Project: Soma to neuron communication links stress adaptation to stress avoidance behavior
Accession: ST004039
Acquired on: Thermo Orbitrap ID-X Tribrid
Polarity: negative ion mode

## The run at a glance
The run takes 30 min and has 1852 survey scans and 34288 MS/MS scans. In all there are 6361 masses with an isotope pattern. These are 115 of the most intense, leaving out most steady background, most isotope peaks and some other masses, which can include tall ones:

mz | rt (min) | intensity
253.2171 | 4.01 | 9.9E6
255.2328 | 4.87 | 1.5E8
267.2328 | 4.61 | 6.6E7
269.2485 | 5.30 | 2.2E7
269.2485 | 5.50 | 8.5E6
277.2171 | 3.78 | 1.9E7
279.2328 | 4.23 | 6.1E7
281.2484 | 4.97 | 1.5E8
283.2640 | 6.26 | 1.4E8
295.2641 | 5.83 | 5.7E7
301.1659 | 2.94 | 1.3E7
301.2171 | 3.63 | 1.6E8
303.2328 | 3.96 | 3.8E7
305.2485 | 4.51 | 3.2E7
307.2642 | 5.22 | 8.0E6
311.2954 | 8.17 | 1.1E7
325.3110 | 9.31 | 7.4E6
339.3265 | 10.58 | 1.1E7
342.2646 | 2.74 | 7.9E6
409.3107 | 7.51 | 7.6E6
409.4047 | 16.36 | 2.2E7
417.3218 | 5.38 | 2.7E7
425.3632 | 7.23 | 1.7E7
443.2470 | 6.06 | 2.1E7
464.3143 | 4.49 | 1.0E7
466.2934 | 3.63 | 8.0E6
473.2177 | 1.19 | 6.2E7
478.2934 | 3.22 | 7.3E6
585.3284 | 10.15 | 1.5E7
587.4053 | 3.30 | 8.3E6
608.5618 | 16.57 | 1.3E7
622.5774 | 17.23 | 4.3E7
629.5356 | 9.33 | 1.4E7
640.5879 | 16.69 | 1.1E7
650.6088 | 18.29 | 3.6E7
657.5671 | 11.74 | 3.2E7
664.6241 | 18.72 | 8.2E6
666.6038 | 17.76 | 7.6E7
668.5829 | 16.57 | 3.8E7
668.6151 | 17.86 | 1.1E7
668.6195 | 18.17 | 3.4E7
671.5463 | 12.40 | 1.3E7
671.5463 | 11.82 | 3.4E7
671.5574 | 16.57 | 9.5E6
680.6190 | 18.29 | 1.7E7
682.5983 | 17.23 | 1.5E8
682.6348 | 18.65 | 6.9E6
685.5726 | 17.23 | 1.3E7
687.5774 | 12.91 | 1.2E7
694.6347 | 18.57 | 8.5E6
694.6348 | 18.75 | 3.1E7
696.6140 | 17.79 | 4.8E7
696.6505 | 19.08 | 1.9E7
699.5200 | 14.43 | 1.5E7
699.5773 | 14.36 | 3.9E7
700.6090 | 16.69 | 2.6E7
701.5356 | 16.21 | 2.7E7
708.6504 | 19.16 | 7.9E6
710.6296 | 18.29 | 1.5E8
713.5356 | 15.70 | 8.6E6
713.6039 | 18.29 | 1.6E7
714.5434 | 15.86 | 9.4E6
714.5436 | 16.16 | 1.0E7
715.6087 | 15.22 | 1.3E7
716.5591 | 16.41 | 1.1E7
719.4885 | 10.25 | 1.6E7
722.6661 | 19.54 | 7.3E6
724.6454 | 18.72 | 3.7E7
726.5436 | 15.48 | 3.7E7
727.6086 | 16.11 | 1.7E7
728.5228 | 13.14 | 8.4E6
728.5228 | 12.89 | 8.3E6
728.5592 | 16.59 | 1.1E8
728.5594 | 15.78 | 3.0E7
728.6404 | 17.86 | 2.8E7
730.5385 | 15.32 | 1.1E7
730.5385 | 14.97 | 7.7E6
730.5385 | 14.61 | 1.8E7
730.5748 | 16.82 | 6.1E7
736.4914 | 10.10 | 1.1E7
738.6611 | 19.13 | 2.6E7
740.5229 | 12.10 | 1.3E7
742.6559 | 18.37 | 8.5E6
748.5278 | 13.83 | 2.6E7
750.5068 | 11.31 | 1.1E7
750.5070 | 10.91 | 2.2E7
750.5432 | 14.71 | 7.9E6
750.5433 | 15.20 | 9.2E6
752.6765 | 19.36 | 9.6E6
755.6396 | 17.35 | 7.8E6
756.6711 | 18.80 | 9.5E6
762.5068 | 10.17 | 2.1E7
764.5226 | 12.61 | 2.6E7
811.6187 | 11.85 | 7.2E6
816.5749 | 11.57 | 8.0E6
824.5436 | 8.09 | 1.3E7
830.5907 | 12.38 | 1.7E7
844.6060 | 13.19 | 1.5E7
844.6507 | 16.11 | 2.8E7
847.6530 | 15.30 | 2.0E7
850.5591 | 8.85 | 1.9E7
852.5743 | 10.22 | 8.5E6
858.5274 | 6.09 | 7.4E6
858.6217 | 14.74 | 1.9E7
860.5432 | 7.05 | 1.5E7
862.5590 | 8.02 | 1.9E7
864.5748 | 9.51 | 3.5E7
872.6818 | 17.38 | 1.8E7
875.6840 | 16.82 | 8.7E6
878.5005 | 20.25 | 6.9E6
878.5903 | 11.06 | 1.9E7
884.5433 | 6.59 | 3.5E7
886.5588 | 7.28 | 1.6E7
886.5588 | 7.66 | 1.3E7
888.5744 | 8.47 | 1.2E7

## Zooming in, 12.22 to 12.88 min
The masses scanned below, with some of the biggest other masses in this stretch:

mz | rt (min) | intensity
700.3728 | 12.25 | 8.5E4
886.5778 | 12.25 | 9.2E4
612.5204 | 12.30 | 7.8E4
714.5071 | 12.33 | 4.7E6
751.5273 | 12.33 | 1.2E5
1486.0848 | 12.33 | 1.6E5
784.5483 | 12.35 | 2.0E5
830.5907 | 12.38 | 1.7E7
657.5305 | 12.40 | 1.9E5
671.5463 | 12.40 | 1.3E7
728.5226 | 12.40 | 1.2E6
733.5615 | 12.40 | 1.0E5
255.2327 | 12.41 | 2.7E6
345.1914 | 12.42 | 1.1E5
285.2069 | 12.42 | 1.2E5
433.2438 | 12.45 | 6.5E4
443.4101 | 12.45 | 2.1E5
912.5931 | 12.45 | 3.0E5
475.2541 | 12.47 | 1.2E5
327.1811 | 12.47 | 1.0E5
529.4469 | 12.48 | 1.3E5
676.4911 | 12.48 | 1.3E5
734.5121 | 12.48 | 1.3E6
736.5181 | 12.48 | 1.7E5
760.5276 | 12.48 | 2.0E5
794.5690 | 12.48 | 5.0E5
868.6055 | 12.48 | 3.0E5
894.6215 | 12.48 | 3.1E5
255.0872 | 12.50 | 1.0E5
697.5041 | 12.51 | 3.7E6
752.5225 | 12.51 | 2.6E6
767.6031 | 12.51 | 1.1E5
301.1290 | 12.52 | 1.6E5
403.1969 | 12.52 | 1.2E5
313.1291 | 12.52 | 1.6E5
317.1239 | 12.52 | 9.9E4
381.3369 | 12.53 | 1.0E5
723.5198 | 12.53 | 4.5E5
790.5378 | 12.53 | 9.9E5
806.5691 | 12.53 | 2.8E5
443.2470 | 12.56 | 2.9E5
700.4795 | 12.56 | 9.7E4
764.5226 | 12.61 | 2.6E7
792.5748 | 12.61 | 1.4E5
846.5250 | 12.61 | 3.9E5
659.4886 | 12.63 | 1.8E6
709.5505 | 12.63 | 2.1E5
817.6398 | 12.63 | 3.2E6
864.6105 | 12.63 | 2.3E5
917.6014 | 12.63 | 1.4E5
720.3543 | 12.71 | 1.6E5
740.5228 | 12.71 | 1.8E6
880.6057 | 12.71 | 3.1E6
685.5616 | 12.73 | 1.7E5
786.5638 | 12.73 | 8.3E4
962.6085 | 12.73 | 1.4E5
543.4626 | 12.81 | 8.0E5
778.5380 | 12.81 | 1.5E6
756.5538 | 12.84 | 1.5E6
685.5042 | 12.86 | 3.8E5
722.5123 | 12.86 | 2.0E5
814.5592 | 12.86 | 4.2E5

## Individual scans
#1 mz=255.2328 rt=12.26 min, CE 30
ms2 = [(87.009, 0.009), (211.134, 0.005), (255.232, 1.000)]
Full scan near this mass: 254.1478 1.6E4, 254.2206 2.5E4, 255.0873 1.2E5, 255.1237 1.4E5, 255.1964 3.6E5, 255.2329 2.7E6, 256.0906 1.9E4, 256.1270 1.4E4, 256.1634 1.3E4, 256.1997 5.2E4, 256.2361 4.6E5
Ion formula probably C16H31O2-. A better scan would help confirm this.

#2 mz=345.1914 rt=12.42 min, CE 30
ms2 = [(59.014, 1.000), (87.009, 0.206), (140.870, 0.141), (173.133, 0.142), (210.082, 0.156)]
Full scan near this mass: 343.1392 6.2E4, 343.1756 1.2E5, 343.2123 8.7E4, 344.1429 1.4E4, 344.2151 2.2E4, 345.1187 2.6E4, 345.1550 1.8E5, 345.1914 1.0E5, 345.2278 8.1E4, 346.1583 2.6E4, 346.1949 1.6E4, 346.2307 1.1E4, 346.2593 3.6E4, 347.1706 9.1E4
Ion formula probably C17H29O7-. Confidence 0.77. The spectrum may be mixed.
Peaks: 59.014 = C2H3O2- | 87.009 = C3H3O3- | 173.133 = C13H17-

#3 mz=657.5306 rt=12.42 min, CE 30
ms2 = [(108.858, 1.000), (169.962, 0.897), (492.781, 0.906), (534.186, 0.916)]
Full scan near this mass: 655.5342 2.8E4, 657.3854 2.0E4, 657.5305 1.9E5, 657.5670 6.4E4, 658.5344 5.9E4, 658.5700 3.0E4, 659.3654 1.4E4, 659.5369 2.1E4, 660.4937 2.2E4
Reads as inorganic or metal-containing ion. Confidence 0.65.

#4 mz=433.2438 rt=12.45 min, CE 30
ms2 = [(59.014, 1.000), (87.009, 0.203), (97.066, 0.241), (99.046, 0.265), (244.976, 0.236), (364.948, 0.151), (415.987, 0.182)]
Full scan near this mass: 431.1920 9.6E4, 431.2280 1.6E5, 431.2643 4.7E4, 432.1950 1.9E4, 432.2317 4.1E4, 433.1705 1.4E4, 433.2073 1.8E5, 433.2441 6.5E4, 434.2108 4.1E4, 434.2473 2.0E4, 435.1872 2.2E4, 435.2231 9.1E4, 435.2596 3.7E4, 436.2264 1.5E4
Ion formula probably C21H37O9-. A better scan would help confirm this. Confidence 0.70. The spectrum may be mixed.
Peaks: 59.014 = C2H3O2- | 87.009 = C3H3O3- | 97.066 = C6H9O- | 99.046 = C5H7O2-

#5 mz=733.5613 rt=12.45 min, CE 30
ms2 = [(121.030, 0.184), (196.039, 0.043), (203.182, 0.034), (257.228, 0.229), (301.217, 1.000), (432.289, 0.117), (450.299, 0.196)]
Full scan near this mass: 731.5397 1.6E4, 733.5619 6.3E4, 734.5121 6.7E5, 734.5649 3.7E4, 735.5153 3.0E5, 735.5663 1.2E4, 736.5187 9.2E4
Ion formula probably C44H77O8-. Confidence 0.60.
Peaks: 121.030 = C7H5O2- | 257.228 = C19H29- | 301.217 = C20H29O2- | 450.299 = C26H42O6-•

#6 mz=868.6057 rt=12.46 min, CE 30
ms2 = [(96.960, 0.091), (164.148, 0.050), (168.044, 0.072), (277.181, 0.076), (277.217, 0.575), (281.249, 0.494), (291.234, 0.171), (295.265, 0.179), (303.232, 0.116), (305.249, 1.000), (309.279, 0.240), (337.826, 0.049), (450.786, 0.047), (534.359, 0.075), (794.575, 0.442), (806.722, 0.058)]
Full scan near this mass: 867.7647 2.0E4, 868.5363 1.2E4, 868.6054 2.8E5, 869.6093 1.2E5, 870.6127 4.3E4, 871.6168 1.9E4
Likely formula C46H84NO8P ([M+CH3COO]-, ion C48H87NO10P-). Confidence 0.94.
Peaks: 168.044 = C4H11NO4P- | 277.181 = C17H25O3- | 277.217 = C18H29O2- | 281.249 = C18H33O2- | 291.234 = C19H31O2- | 295.265 = C19H35O2- | 305.249 = C20H33O2- | 309.279 = C20H37O2-

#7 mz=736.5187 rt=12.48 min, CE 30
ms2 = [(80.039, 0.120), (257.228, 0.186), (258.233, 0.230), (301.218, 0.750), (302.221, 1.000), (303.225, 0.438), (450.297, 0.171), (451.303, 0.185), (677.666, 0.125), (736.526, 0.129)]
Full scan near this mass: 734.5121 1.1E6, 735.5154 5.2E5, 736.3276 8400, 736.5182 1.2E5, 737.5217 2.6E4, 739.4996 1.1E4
Ion formula probably C42H73NO7P-. The selected precursor is its M+2 isotope peak.

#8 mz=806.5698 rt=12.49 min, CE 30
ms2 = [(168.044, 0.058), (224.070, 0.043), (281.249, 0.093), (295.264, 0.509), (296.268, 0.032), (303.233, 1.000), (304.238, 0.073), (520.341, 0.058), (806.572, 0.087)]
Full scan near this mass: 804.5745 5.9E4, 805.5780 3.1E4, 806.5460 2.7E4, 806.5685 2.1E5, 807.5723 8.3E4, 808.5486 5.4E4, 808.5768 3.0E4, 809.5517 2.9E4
Likely the lipid PC 38:5 (C46H82NO8P, [M-H]-). Confidence 0.89.
Peaks: 168.044 = C4H11NO4P- | 224.070 = C7H15NO5P- | 281.249 = C18H33O2- | 295.264 = C19H35O2- | 303.233 = C20H31O2- | 520.341 = C26H51NO7P- | 806.572 = C46H81NO8P- (precursor)

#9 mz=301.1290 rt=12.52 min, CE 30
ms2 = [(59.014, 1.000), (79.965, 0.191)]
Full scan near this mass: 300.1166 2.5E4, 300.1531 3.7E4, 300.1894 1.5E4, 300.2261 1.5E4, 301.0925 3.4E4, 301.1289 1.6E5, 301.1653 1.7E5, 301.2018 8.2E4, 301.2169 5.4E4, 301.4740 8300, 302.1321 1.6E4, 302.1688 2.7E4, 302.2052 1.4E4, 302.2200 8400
Ion formula C14H21O7-; adduct and structure open. A better scan would help confirm this. Confidence 0.96. The spectrum may be mixed.
Peaks: 59.014 = C2H3O2-

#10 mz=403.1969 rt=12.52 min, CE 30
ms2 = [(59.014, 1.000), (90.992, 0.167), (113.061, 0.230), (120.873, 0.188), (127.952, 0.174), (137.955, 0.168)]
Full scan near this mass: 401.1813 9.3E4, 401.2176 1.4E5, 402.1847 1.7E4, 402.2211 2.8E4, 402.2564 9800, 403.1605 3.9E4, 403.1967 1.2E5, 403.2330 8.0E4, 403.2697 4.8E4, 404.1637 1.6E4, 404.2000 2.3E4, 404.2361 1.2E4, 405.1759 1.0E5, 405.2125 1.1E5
Ion formula probably C19H31O9-. Confidence 0.59. The spectrum may be mixed.
Peaks: 59.014 = C2H3O2- | 113.061 = C6H9O2-

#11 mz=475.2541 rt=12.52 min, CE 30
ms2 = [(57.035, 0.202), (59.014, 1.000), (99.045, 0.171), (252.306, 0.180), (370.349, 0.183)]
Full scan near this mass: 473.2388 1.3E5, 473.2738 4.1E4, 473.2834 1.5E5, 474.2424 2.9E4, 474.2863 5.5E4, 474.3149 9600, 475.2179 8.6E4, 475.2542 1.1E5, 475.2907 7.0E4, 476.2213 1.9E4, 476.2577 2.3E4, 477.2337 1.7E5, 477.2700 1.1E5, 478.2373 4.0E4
Ion formula probably C23H39O10-. Confidence 0.75. The spectrum may be mixed.
Peaks: 57.035 = C3H5O- | 59.014 = C2H3O2- | 99.045 = C5H7O2-

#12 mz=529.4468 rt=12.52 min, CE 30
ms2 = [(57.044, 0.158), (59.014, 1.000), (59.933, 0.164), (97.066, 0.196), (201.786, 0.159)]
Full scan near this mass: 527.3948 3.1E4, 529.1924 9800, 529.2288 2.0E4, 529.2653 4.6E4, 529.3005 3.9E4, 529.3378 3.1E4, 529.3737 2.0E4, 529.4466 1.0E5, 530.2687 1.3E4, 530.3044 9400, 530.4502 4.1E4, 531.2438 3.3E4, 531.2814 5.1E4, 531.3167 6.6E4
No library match. Candidate ion formulas, none certain: C31H61O6- 0.71. Assuming C31H61O6-: fragments: 97.066 C6H9O-, 59.014 C2H3O2-. The spectrum may be mixed.

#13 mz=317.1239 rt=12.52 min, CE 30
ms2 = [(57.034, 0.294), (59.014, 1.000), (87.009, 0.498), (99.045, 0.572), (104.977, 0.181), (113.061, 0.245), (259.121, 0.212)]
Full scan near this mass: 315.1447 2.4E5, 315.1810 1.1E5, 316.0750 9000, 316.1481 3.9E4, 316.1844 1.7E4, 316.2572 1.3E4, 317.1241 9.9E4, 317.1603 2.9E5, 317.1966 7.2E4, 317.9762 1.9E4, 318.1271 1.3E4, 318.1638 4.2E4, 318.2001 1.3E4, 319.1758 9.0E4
Ion formula probably C14H21O8-. Confidence 0.57. The spectrum may be mixed.
Peaks: 57.034 = C3H5O- | 59.014 = C2H3O2- | 87.009 = C3H3O3- | 99.045 = C5H7O2- | 113.061 = C6H9O2-

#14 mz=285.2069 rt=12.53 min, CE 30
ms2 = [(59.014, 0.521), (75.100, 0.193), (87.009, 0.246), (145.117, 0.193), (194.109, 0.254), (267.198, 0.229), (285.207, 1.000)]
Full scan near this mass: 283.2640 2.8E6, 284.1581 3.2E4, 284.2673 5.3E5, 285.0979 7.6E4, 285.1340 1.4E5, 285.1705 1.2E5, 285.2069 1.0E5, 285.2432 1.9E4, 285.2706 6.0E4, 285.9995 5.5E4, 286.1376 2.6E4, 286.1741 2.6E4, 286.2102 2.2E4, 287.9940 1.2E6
Ion formula C16H29O4-; adduct and structure open. A better scan would help confirm this. The spectrum may be mixed.

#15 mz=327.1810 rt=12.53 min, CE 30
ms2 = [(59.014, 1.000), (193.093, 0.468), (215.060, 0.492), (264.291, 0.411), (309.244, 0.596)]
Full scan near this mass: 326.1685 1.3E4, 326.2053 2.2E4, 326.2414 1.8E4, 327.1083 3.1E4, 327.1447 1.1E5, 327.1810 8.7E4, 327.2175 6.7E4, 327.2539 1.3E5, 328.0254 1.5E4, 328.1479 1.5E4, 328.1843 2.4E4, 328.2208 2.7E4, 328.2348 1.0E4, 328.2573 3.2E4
Ion formula probably C17H27O6-. A better scan would help confirm this. The spectrum may be mixed.

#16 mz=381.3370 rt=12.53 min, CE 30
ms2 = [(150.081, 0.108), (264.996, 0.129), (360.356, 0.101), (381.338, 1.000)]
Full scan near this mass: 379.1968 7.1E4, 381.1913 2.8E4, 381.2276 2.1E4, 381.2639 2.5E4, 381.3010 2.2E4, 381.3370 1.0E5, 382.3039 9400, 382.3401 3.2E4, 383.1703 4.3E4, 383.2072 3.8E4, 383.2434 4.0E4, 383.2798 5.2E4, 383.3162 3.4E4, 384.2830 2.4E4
Ion formula probably C24H45O3-. A better scan would help confirm this.

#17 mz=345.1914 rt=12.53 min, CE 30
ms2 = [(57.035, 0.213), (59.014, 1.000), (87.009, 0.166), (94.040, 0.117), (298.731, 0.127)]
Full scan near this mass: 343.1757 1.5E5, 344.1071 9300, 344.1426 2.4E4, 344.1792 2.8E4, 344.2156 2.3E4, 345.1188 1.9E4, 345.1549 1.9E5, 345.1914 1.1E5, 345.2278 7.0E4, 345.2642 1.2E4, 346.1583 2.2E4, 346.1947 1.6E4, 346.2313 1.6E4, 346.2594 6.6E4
Ion formula probably C17H29O7-. Confidence 0.72. The spectrum may be mixed.
Peaks: 57.035 = C3H5O- | 59.014 = C2H3O2- | 87.009 = C3H3O3-

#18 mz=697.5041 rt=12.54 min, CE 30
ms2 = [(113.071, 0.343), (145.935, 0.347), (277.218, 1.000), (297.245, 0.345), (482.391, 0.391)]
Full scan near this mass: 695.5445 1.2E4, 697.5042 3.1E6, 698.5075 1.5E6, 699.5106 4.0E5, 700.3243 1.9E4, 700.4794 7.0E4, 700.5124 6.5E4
Ion formula probably C43H69O7-.

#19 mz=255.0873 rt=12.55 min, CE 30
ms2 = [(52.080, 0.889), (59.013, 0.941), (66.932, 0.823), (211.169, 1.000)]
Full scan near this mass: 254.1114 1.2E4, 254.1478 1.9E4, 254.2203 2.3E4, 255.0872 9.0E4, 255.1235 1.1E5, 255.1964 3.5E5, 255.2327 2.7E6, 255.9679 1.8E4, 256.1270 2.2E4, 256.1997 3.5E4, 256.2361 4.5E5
Ion formula probably C12H15O6-. The spectrum may be mixed.

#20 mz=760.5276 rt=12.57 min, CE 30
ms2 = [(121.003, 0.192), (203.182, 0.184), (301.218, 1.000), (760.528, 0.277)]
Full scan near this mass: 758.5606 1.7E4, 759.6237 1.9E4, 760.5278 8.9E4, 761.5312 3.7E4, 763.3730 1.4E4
Likely the lipid PC O-36:7 (C44H76NO7P, [M-H]-). Confidence 0.72.

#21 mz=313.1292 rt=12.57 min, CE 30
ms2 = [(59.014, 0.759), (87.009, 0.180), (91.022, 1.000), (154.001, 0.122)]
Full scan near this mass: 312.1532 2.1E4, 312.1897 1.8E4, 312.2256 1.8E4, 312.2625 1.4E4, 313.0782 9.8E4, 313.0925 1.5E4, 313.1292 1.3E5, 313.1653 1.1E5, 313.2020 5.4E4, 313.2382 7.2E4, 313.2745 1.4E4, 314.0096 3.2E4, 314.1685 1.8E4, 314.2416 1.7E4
Ion formula probably C15H21O7-. This ion alone may not settle the call. The spectrum may be mixed.

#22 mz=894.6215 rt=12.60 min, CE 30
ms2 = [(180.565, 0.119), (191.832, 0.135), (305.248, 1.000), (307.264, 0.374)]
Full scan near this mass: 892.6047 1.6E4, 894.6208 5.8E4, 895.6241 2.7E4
Tentatively the lipid PS 44:4 (C50H90NO10P, [M-H]-). Confidence 0.51.
Peaks: 305.248 = C20H33O2- | 307.264 = C20H35O2-

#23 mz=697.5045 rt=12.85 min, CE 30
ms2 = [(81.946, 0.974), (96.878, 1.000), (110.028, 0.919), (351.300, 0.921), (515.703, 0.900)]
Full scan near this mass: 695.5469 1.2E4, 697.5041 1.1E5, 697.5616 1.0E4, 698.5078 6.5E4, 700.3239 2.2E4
Reads as inorganic or metal-containing ion. Confidence 0.65.

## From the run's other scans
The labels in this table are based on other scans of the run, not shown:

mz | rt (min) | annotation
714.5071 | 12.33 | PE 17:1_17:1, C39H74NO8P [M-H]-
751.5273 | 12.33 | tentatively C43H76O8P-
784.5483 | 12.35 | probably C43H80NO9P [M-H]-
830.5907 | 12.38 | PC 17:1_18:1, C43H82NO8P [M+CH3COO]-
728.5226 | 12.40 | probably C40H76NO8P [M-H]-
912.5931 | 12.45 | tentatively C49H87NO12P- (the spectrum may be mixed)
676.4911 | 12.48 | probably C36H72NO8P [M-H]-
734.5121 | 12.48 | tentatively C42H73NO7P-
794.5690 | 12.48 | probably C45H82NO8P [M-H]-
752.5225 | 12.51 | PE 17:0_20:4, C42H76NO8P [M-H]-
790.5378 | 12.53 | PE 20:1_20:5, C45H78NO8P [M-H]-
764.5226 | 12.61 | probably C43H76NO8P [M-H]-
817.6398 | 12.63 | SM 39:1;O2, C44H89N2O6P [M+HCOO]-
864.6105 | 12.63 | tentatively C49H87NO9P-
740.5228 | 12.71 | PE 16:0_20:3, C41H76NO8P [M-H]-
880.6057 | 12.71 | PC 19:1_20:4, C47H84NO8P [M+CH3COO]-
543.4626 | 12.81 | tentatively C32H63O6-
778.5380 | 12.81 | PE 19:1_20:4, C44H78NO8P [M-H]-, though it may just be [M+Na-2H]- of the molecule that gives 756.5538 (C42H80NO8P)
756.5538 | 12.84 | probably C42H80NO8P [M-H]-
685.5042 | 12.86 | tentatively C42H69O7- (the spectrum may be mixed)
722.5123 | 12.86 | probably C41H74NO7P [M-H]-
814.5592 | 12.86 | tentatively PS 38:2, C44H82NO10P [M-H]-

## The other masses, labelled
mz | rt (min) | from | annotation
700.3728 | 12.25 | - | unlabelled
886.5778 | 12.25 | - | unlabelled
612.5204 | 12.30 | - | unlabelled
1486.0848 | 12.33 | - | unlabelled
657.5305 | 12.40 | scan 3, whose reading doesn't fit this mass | unlabelled
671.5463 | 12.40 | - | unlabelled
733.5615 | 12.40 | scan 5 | tentatively C44H77O8-
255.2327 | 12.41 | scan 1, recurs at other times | tentatively C16H31O2- (perhaps background, or a peak's tail)
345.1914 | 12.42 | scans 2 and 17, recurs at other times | tentatively C17H29O7- (the spectrum may be mixed) (perhaps background, or a peak's tail)
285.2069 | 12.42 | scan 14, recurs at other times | probably C16H29O4- (the spectrum may be mixed) (perhaps background, or a peak's tail)
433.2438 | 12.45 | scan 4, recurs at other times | tentatively C21H37O9- (the spectrum may be mixed) (perhaps background, or a peak's tail)
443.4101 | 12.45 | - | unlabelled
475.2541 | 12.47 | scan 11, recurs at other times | tentatively C23H39O10- (the spectrum may be mixed) (perhaps background, or a peak's tail)
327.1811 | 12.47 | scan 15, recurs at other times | tentatively C17H27O6- (the spectrum may be mixed) (perhaps background, or a peak's tail)
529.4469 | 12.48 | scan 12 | unlabelled
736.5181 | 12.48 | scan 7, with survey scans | probably an isotope peak of 734.5121
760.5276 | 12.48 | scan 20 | likely PC O-36:7, C44H76NO7P [M-H]-
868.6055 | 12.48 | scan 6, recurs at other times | probably C46H84NO8P [M+CH3COO]- (perhaps background, or a peak's tail)
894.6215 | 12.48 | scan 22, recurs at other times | tentatively PS 44:4, C50H90NO10P [M-H]- (perhaps background, or a peak's tail)
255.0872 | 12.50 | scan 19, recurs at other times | tentatively C12H15O6- (the spectrum may be mixed) (perhaps background, or a peak's tail)
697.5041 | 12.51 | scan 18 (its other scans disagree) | tentatively C43H69O7-
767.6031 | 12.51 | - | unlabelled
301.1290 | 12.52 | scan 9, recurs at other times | probably C14H21O7- (the spectrum may be mixed) (perhaps background, or a peak's tail)
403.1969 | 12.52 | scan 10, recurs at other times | tentatively C19H31O9- (the spectrum may be mixed) (perhaps background, or a peak's tail)
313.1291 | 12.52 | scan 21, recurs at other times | tentatively C15H21O7- (the spectrum may be mixed) (perhaps background, or a peak's tail)
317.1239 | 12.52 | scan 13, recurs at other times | tentatively C14H21O8- (the spectrum may be mixed) (perhaps background, or a peak's tail)
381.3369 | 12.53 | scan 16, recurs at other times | tentatively C24H45O3- (perhaps background, or a peak's tail)
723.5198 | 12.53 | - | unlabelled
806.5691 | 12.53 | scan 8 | likely PC 38:5, C46H82NO8P [M-H]-
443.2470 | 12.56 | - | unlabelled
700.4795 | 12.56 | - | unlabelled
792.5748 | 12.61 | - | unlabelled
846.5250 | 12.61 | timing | probably [M-H+CH3COONa]- of the molecule that gives 764.5226 (C43H76NO8P)
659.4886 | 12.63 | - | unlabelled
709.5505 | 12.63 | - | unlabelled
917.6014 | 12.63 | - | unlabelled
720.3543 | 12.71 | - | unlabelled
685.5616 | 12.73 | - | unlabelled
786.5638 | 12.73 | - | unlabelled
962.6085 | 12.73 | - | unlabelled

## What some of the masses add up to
- At 12.61 min, 2 masses probably come from one molecule, C43H76NO8P: 764.5226 [M-H]- and 846.5250 [M-H+CH3COONa]-.